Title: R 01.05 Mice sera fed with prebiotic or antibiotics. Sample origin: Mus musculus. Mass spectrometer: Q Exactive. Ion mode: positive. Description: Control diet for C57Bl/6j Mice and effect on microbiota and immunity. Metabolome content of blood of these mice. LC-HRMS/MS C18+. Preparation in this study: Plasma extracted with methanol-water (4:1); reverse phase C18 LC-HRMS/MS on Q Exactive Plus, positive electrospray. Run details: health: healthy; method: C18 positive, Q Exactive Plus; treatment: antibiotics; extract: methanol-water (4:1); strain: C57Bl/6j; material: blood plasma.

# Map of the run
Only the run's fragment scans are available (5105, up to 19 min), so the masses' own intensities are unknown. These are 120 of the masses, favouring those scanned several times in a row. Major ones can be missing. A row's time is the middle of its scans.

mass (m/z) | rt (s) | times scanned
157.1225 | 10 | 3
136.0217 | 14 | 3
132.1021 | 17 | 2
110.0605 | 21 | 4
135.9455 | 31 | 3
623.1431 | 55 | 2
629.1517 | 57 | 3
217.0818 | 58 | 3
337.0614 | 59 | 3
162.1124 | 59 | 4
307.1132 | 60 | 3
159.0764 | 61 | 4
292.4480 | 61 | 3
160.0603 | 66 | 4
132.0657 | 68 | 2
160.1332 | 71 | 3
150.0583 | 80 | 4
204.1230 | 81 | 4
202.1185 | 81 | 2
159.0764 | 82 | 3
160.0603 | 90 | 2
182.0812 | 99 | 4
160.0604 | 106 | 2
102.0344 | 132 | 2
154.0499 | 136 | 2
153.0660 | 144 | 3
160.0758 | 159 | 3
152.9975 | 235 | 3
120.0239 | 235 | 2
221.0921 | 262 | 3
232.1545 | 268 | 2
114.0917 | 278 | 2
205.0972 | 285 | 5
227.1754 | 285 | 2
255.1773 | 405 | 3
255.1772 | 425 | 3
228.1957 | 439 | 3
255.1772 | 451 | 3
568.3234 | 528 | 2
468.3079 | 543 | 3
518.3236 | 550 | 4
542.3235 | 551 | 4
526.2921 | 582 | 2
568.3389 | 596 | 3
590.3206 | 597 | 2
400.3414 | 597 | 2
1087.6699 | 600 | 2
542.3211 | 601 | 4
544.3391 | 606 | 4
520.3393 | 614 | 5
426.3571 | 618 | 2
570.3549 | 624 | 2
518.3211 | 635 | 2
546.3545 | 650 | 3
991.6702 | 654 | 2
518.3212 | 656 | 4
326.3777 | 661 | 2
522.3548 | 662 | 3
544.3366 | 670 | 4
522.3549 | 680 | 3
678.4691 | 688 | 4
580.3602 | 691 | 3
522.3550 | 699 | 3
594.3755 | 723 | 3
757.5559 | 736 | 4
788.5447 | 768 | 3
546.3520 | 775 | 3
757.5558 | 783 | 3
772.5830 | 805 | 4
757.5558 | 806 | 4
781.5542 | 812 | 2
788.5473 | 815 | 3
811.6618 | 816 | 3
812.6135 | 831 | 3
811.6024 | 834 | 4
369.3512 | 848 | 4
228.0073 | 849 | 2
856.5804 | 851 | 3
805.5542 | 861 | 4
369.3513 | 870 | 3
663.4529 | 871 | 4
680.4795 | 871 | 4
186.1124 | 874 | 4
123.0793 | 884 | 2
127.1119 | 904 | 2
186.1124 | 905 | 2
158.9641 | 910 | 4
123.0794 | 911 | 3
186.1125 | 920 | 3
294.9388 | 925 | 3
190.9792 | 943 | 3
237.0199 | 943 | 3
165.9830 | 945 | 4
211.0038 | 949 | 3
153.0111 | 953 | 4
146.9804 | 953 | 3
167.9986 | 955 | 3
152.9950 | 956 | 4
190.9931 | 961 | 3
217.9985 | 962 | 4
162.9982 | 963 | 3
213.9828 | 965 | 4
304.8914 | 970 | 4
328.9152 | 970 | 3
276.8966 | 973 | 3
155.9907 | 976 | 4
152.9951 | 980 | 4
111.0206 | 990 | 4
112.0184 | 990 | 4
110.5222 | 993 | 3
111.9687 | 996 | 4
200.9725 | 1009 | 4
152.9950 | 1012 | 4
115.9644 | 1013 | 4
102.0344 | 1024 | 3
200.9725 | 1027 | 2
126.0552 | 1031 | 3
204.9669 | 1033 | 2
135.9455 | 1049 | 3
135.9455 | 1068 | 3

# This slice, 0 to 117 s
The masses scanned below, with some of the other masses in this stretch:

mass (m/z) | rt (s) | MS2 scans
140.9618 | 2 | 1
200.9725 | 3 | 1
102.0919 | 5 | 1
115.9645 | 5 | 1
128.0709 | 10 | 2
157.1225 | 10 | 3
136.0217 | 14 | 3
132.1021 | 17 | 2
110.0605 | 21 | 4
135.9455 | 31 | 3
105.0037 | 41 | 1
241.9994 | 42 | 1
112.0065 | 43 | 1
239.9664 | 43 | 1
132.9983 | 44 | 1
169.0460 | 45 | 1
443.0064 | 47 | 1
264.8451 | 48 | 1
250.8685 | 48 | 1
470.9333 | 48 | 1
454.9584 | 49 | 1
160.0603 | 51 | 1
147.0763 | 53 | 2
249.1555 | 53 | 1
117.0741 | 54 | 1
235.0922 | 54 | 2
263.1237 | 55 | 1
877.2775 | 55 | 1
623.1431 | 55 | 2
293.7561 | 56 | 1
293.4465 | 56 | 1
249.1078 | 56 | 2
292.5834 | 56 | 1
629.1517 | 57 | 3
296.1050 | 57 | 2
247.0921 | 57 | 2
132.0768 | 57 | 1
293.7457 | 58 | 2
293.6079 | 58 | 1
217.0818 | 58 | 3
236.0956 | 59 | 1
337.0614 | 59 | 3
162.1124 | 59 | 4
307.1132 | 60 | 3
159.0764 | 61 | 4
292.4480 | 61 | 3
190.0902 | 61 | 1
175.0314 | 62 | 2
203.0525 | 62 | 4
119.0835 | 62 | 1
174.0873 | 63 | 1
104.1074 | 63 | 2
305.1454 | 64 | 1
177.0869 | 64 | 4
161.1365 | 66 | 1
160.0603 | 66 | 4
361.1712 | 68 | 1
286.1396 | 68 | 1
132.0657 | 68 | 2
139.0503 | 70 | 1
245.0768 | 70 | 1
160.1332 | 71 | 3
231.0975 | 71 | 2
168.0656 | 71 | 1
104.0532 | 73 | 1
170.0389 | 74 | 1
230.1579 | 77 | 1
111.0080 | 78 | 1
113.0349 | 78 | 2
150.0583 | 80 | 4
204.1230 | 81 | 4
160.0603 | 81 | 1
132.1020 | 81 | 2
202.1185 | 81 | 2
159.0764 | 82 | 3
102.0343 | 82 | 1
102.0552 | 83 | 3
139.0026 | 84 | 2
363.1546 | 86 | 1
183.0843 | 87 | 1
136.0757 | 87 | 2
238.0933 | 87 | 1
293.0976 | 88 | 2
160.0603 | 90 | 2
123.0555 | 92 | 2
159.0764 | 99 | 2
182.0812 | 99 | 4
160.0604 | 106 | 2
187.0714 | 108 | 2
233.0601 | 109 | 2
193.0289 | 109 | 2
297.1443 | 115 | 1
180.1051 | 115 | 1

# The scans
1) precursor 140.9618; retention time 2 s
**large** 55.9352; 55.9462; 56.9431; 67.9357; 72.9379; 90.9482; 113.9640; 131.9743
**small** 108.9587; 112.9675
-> Reads as inorganic or metal-containing ion. Estimated probability 0.80.

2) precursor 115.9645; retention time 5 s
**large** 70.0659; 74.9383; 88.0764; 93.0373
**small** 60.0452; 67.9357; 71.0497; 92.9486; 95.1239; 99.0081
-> No annotation.

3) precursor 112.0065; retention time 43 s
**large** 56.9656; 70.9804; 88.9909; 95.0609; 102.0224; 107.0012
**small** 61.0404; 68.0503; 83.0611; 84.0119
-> Likely calcium adduct ion: CaC3H6NO+. Estimated probability 0.60.

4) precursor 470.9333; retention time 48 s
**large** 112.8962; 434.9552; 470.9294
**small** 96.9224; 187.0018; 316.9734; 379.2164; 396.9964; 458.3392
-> Reads as inorganic or metal-containing ion. Estimated probability 0.80.

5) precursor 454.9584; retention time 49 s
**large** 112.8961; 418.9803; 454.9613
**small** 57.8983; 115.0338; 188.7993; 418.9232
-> Reads as inorganic or metal-containing ion. This scan alone may not settle the call. Estimated probability 0.77.

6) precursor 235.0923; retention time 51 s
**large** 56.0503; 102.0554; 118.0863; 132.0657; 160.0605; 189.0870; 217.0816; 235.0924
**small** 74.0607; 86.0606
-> [M+H]+ of C8H14N2O6, probably Ethylenediaminetriacetic acid, O=C(O)CNCCN(CC(=O)O)CC(=O)O. Estimated probability 0.71. Likely class: Carboxylic acids and derivatives.
Chance of each structure for C8H14N2O6 [M+H]+:
  Ethylenediaminetriacetic acid, O=C(O)CNCCN(CC(=O)O)CC(=O)O, p=0.71
  not listed, p=0.29
Fragment ions:
  56.0503 C3H6N+ (loss of C5H9NO6)
  74.0607 C3H8NO+ (loss of C5H7NO5)
  86.0606 C4H8NO+ (loss of C4H7NO5)
  102.0554 C4H8NO2+ from *CCNCC(=O)O
  118.0863 C5H12NO2+ (loss of C3H3NO4)
  132.0657 C5H10NO3+ (loss of C3H5NO3)
  160.0605 C6H10NO4+ from *CCN(CC(=O)O)CC(=O)O
  189.0870 C7H13N2O4+ (loss of CH2O2)
  217.0816 C8H13N2O5+ (loss of H2O)
  235.0924 C8H15N2O6+ precursor

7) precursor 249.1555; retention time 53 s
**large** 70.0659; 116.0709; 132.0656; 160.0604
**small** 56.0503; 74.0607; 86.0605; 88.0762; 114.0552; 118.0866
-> Candidate ion formulas, none certain: C9H21N4O4+ 0.71. Top candidate: [M+H]+ of C9H20N4O4. If C9H21N4O4+: fragment formulas: 160.0604 C6H10NO4+, 132.0656 C5H10NO3+, 116.0709 C5H10NO2+, 86.0605 C4H8NO+, 70.0659 C4H8N+.

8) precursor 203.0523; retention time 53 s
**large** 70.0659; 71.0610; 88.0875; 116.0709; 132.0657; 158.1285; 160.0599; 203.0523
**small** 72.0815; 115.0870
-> No confident match or formula.

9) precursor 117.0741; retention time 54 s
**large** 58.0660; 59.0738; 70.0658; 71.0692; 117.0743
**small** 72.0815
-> Ion formula C5H10NO2+; adduct and structure open. What was isolated is the M+1 isotope of that ion.

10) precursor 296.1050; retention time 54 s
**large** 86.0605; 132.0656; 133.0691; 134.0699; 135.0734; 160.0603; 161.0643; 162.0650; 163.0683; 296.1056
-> No annotation.

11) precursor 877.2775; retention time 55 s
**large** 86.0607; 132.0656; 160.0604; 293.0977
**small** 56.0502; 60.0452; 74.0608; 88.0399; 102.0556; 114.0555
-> Unassigned.

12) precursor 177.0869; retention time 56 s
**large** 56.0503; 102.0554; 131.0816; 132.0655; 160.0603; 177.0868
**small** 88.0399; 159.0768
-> [M+H]+ of C6H12N2O4, probably Ethylenediaminediacetic acid, O=C(O)CNCCNCC(=O)O. Estimated probability 0.72.
Chance of each structure for C6H12N2O4 [M+H]+:
  Ethylenediaminediacetic acid, O=C(O)CNCCNCC(=O)O, p=0.72
  2-[2-aminoethyl(carboxymethyl)amino]acetic acid, NCCN(CC(=O)O)CC(=O)O, p=0.11
  not listed, p=0.17
Fragment ions:
  56.0503 C3H6N+ (loss of C3H7NO4)
  102.0554 C4H8NO2+ from *CCNCC(=O)O
  131.0816 C5H11N2O2+ (loss of CH2O2)
  132.0655 C5H10NO3+ (loss of CH3NO)
  159.0768 C6H11N2O3+ (loss of H2O)
  160.0603 C6H10NO4+ (loss of NH3)
  177.0868 C6H13N2O4+ precursor

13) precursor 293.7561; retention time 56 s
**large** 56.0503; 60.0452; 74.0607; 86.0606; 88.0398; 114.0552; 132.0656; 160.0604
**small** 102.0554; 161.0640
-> No confident match or formula.

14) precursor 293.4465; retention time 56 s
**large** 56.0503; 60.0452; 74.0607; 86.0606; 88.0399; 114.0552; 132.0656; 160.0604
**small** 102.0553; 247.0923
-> Not annotated.

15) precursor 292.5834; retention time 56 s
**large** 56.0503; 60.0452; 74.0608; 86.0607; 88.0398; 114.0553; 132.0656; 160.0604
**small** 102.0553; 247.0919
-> Unknown.

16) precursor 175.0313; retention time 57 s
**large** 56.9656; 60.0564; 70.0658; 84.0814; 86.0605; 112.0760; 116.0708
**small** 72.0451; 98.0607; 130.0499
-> No confident match or formula.

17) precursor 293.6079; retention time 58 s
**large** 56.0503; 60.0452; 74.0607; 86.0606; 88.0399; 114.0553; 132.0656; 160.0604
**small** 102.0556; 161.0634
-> Not annotated.

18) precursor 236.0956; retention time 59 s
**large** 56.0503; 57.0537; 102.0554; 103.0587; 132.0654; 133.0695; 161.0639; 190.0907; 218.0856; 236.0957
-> Ion formula C8H15N2O6+; adduct and structure open. What was isolated is the M+1 isotope of that ion.

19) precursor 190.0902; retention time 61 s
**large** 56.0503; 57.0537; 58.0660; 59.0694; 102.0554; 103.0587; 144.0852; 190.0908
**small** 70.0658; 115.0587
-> Ion formula C7H13N2O4+; adduct and structure open. Estimated probability 0.98. Likely class: Carboxylic acids and derivatives. What was isolated is the M+1 isotope of that ion.

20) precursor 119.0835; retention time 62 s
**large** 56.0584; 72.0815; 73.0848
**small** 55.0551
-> Unknown.

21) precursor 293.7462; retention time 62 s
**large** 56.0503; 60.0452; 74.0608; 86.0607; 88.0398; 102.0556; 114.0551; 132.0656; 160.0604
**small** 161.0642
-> Unassigned.

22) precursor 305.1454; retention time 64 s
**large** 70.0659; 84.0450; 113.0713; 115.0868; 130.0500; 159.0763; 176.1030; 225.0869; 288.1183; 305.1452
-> [M+H]+ of C11H20N4O6, probably gamma-glutamylcitrulline, NC(=O)NCCCC(NC(=O)CCC(N)C(=O)O)C(=O)O. Estimated probability 0.77. Likely class: Carboxylic acids and derivatives.
Chance of each structure for C11H20N4O6 [M+H]+:
  gamma-glutamylcitrulline, NC(=O)NCCCC(NC(=O)CCC(N)C(=O)O)C(=O)O, p=0.77
  not listed, p=0.23
Fragment ions:
  70.0659 C4H8N+
  84.0450 C4H6NO+
  113.0713 C5H9N2O+ (loss of C6H12N2O5)
  115.0868 C5H11N2O+ (loss of C6H10N2O5)
  130.0500 C5H8NO3+ from *C(=O)CCC(N)C(=O)O
  159.0763 C6H11N2O3+ from *C(CCCNC(N)=O)C(=O)O
  176.1030 C6H14N3O3+ from *NC(CCCNC(N)=O)C(=O)O
  225.0869 C10H13N2O4+
  305.1452 C11H21N4O6+ precursor

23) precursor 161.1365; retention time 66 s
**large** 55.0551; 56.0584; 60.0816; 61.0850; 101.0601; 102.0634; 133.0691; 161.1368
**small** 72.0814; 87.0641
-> Ion formula C8H18NO2+; adduct and structure open. What was isolated is the M+1 isotope of that ion. Estimated probability 0.98.

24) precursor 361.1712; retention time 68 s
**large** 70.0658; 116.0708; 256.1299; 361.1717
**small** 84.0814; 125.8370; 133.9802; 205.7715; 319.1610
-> C14H25N4O7+; most likely C14H24N4O7 as [M+H]+. No structure assigned. This scan alone may not settle the call. Estimated probability 0.79.
Chance of each structure for C14H24N4O7 [M+H]+:
  CC(=O)NC(CCCN=C1NC(=O)C(CC(O)C(O)CO)N1)C(=O)O (in silico), p=0.14
  not listed, p=0.86
Fragment ions:
  70.0658 C4H8N+
  84.0814 C5H10N+
  116.0708 C5H10NO2+
  256.1299 C11H18N3O4+ (loss of C3H7NO3)
  319.1610 C12H23N4O6+ (loss of C2H2O)
  361.1717 C14H25N4O7+ precursor

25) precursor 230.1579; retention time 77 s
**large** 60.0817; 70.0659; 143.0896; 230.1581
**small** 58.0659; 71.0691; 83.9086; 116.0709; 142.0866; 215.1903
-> [M]+ of C11H21N2O3; best candidate, uncertain: Tmap, CC(C(=O)N1CCCC1C(=O)[O-])[N+](C)(C)C. What was isolated is the M+1 isotope of that ion. Estimated probability 0.65.

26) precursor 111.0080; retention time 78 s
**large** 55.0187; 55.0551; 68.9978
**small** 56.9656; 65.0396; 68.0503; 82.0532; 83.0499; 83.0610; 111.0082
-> Best ion formula, uncertain: C5H3O3+. The call may need more than this one scan. Estimated probability 0.59.
Fragment ions:
  55.0187 C3H3O+ (loss of C2O2)
  68.9978 C3HO2+ (loss of C2H2O)
  111.0082 C5H3O3+ precursor

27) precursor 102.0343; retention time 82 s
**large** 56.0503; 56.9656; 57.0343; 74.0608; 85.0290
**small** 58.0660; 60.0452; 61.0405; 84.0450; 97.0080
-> No annotation.

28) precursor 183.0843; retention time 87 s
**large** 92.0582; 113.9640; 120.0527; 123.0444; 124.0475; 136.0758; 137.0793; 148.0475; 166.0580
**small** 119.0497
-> Ion formula C9H12NO3+; adduct and structure open. What was isolated is the M+1 isotope of that ion.

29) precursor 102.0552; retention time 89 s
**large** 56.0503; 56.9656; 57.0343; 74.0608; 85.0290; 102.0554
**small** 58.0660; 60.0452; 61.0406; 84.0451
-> Ion formula C4H8NO2+; adduct and structure open. Possibly formed in the source. Estimated probability 0.92.
Fragment ions:
  56.0503 C3H6N+ (loss of CH2O2)
  57.0343 C3H5O+ (loss of CH3NO)
  60.0452 C2H6NO+ (loss of C2H2O)
  74.0608 C3H8NO+ (loss of CO)
  84.0451 C4H6NO+ (loss of H2O)
  85.0290 C4H5O2+ (loss of NH3)
  102.0554 C4H8NO2+ precursor

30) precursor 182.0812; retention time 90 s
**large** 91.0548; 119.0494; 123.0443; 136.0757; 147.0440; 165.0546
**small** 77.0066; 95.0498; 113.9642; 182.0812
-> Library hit: Tyrosine; C9H11NO3; [M+H]+; Oc1ccc(CC(N)C(=O)O)cc1. Class: Organic acids and derivatives / Carboxylic acids and derivatives.
Fragment ions:
  91.0548 C7H7+ (loss of C2H5NO3)
  95.0498 C6H7O+ (loss of C3H5NO2)
  119.0494 C8H7O+ (loss of CH5NO2)
  123.0443 C7H7O2+ (loss of C2H5NO)
  136.0757 C8H10NO+ (loss of CH2O2)
  147.0440 C9H7O2+ (loss of H2O + NH3)
  165.0546 C9H9O3+ (loss of NH3)
  182.0812 C9H12NO3+ precursor

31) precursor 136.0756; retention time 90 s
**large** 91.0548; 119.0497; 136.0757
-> Ion formula C8H10NO+; adduct and structure open. Possibly formed in the source. Estimated probability 1.00.
Fragment ions:
  91.0548 C7H7+ (loss of CH3NO)
  119.0497 C8H7O+ (loss of NH3)
  136.0757 C8H10NO+ precursor

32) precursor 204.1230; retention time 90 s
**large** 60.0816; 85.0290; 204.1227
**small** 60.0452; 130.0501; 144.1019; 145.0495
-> Ion formula C9H18NO4+; adduct and structure open. Estimated probability 1.00. Likely class: Carboxylic acids and derivatives.
Fragment ions:
  60.0452 C2H6NO+ (loss of C7H12O3)
  60.0816 C3H10N+ (loss of C6H8O4)
  85.0290 C4H5O2+ (loss of C5H13NO2)
  145.0495 C6H9O4+ (loss of C3H9N)
  204.1227 C9H18NO4+ precursor

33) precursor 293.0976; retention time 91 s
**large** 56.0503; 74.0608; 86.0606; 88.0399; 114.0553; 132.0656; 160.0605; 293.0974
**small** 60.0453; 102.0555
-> EDTA, C10H16N2O8, [M+H]+, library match (level 2). SMILES O=C(O)CN(CCN(CC(=O)O)CC(=O)O)CC(=O)O.
Fragment ions:
  56.0503 C3H6N+
  60.0453 C2H6NO+
  74.0608 C3H8NO+
  86.0606 C4H8NO+
  88.0399 C3H6NO2+
  102.0555 C4H8NO2+ (loss of C6H9NO6)
  114.0553 C5H8NO2+ (loss of C5H9NO6)
  132.0656 C5H10NO3+ (loss of C5H7NO5)
  160.0605 C6H10NO4+ from *CCN(CC(=O)O)CC(=O)O
  293.0974 C10H17N2O8+ precursor

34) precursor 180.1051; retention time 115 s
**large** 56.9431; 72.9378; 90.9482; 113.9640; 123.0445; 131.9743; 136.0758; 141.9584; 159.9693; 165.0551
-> Unknown.

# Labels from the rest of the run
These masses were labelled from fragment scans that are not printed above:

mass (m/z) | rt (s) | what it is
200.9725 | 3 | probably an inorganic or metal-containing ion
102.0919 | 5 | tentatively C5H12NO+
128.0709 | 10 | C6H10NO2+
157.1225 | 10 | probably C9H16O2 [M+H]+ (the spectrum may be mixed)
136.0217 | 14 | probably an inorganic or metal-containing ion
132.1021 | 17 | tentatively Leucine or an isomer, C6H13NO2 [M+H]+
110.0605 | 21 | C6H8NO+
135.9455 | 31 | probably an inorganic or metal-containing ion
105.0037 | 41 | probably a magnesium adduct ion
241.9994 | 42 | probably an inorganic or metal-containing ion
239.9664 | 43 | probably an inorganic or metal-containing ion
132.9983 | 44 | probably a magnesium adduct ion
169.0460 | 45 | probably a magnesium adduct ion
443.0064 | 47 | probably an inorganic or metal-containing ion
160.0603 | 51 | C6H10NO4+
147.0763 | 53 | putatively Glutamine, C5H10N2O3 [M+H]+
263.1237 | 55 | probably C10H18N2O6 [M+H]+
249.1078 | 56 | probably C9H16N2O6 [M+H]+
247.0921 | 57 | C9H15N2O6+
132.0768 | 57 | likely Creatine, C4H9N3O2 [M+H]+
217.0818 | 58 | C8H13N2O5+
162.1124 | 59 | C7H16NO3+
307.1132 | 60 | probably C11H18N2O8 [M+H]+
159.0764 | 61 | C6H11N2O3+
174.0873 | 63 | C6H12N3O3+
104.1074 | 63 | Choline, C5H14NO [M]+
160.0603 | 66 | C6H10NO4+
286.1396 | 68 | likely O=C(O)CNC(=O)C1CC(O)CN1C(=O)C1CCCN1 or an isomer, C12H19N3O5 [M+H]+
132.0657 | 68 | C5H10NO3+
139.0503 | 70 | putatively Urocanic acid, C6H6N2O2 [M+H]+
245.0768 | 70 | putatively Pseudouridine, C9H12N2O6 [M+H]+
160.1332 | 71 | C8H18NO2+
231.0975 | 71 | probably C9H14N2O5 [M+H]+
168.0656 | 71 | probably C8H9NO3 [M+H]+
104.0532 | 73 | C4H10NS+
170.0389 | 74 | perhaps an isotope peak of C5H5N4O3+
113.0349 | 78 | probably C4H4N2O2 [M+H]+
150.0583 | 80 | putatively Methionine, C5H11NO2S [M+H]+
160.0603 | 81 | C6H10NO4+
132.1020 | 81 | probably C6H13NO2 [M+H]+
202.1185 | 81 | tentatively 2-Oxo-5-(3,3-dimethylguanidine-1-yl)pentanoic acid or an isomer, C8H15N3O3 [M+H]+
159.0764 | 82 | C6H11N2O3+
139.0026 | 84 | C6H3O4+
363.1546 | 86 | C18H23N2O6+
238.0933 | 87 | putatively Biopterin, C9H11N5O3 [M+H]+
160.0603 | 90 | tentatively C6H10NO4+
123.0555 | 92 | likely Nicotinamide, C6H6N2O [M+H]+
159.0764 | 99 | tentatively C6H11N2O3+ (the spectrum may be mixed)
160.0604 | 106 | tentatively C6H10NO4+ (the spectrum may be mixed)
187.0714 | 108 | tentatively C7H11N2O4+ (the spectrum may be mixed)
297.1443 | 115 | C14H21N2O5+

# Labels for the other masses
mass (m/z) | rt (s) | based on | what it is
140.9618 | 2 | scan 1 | probably an inorganic or metal-containing ion
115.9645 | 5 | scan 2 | unlabelled
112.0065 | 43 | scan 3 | probably a calcium adduct ion
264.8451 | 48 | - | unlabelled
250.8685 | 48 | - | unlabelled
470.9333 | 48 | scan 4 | probably an inorganic or metal-containing ion
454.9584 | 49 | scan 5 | probably an inorganic or metal-containing ion
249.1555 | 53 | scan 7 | unlabelled
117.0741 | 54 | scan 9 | perhaps an isotope peak of C5H10NO2+
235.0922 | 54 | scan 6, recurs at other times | likely Ethylenediaminetriacetic acid, C8H14N2O6 [M+H]+ (perhaps background, or a peak's tail)
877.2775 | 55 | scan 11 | unlabelled
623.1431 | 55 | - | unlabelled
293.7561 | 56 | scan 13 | unlabelled
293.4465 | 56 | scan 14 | unlabelled
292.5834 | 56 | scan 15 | unlabelled
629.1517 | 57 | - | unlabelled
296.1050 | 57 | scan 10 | unlabelled
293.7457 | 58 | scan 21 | unlabelled
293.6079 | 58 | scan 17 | unlabelled
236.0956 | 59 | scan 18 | perhaps an isotope peak of C8H15N2O6+
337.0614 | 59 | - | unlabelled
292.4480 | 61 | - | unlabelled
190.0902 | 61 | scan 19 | perhaps an isotope peak of C7H13N2O4+
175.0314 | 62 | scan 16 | unlabelled
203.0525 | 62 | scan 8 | unlabelled
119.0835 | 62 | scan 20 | unlabelled
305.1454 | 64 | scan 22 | likely gamma-glutamylcitrulline, C11H20N4O6 [M+H]+
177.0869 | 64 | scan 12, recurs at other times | likely Ethylenediaminediacetic acid, C6H12N2O4 [M+H]+ (perhaps background, or a peak's tail)
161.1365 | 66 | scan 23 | perhaps an isotope peak of C8H18NO2+
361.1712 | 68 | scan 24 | probably C14H24N4O7 [M+H]+
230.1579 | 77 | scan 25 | perhaps an isotope peak of C11H21N2O3+
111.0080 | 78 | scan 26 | tentatively C5H3O3+
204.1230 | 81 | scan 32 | C9H18NO4+
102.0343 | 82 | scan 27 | unlabelled
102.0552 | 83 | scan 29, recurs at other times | C4H8NO2+ (perhaps background, or a peak's tail)
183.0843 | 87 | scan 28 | perhaps an isotope peak of C9H12NO3+
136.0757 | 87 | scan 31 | C8H10NO+
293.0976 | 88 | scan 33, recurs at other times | putatively EDTA, C10H16N2O8 [M+H]+, usually a lab contaminant (perhaps background, or a peak's tail)
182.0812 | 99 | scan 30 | putatively Tyrosine, C9H11NO3 [M+H]+
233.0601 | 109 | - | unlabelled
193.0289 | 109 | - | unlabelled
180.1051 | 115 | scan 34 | unlabelled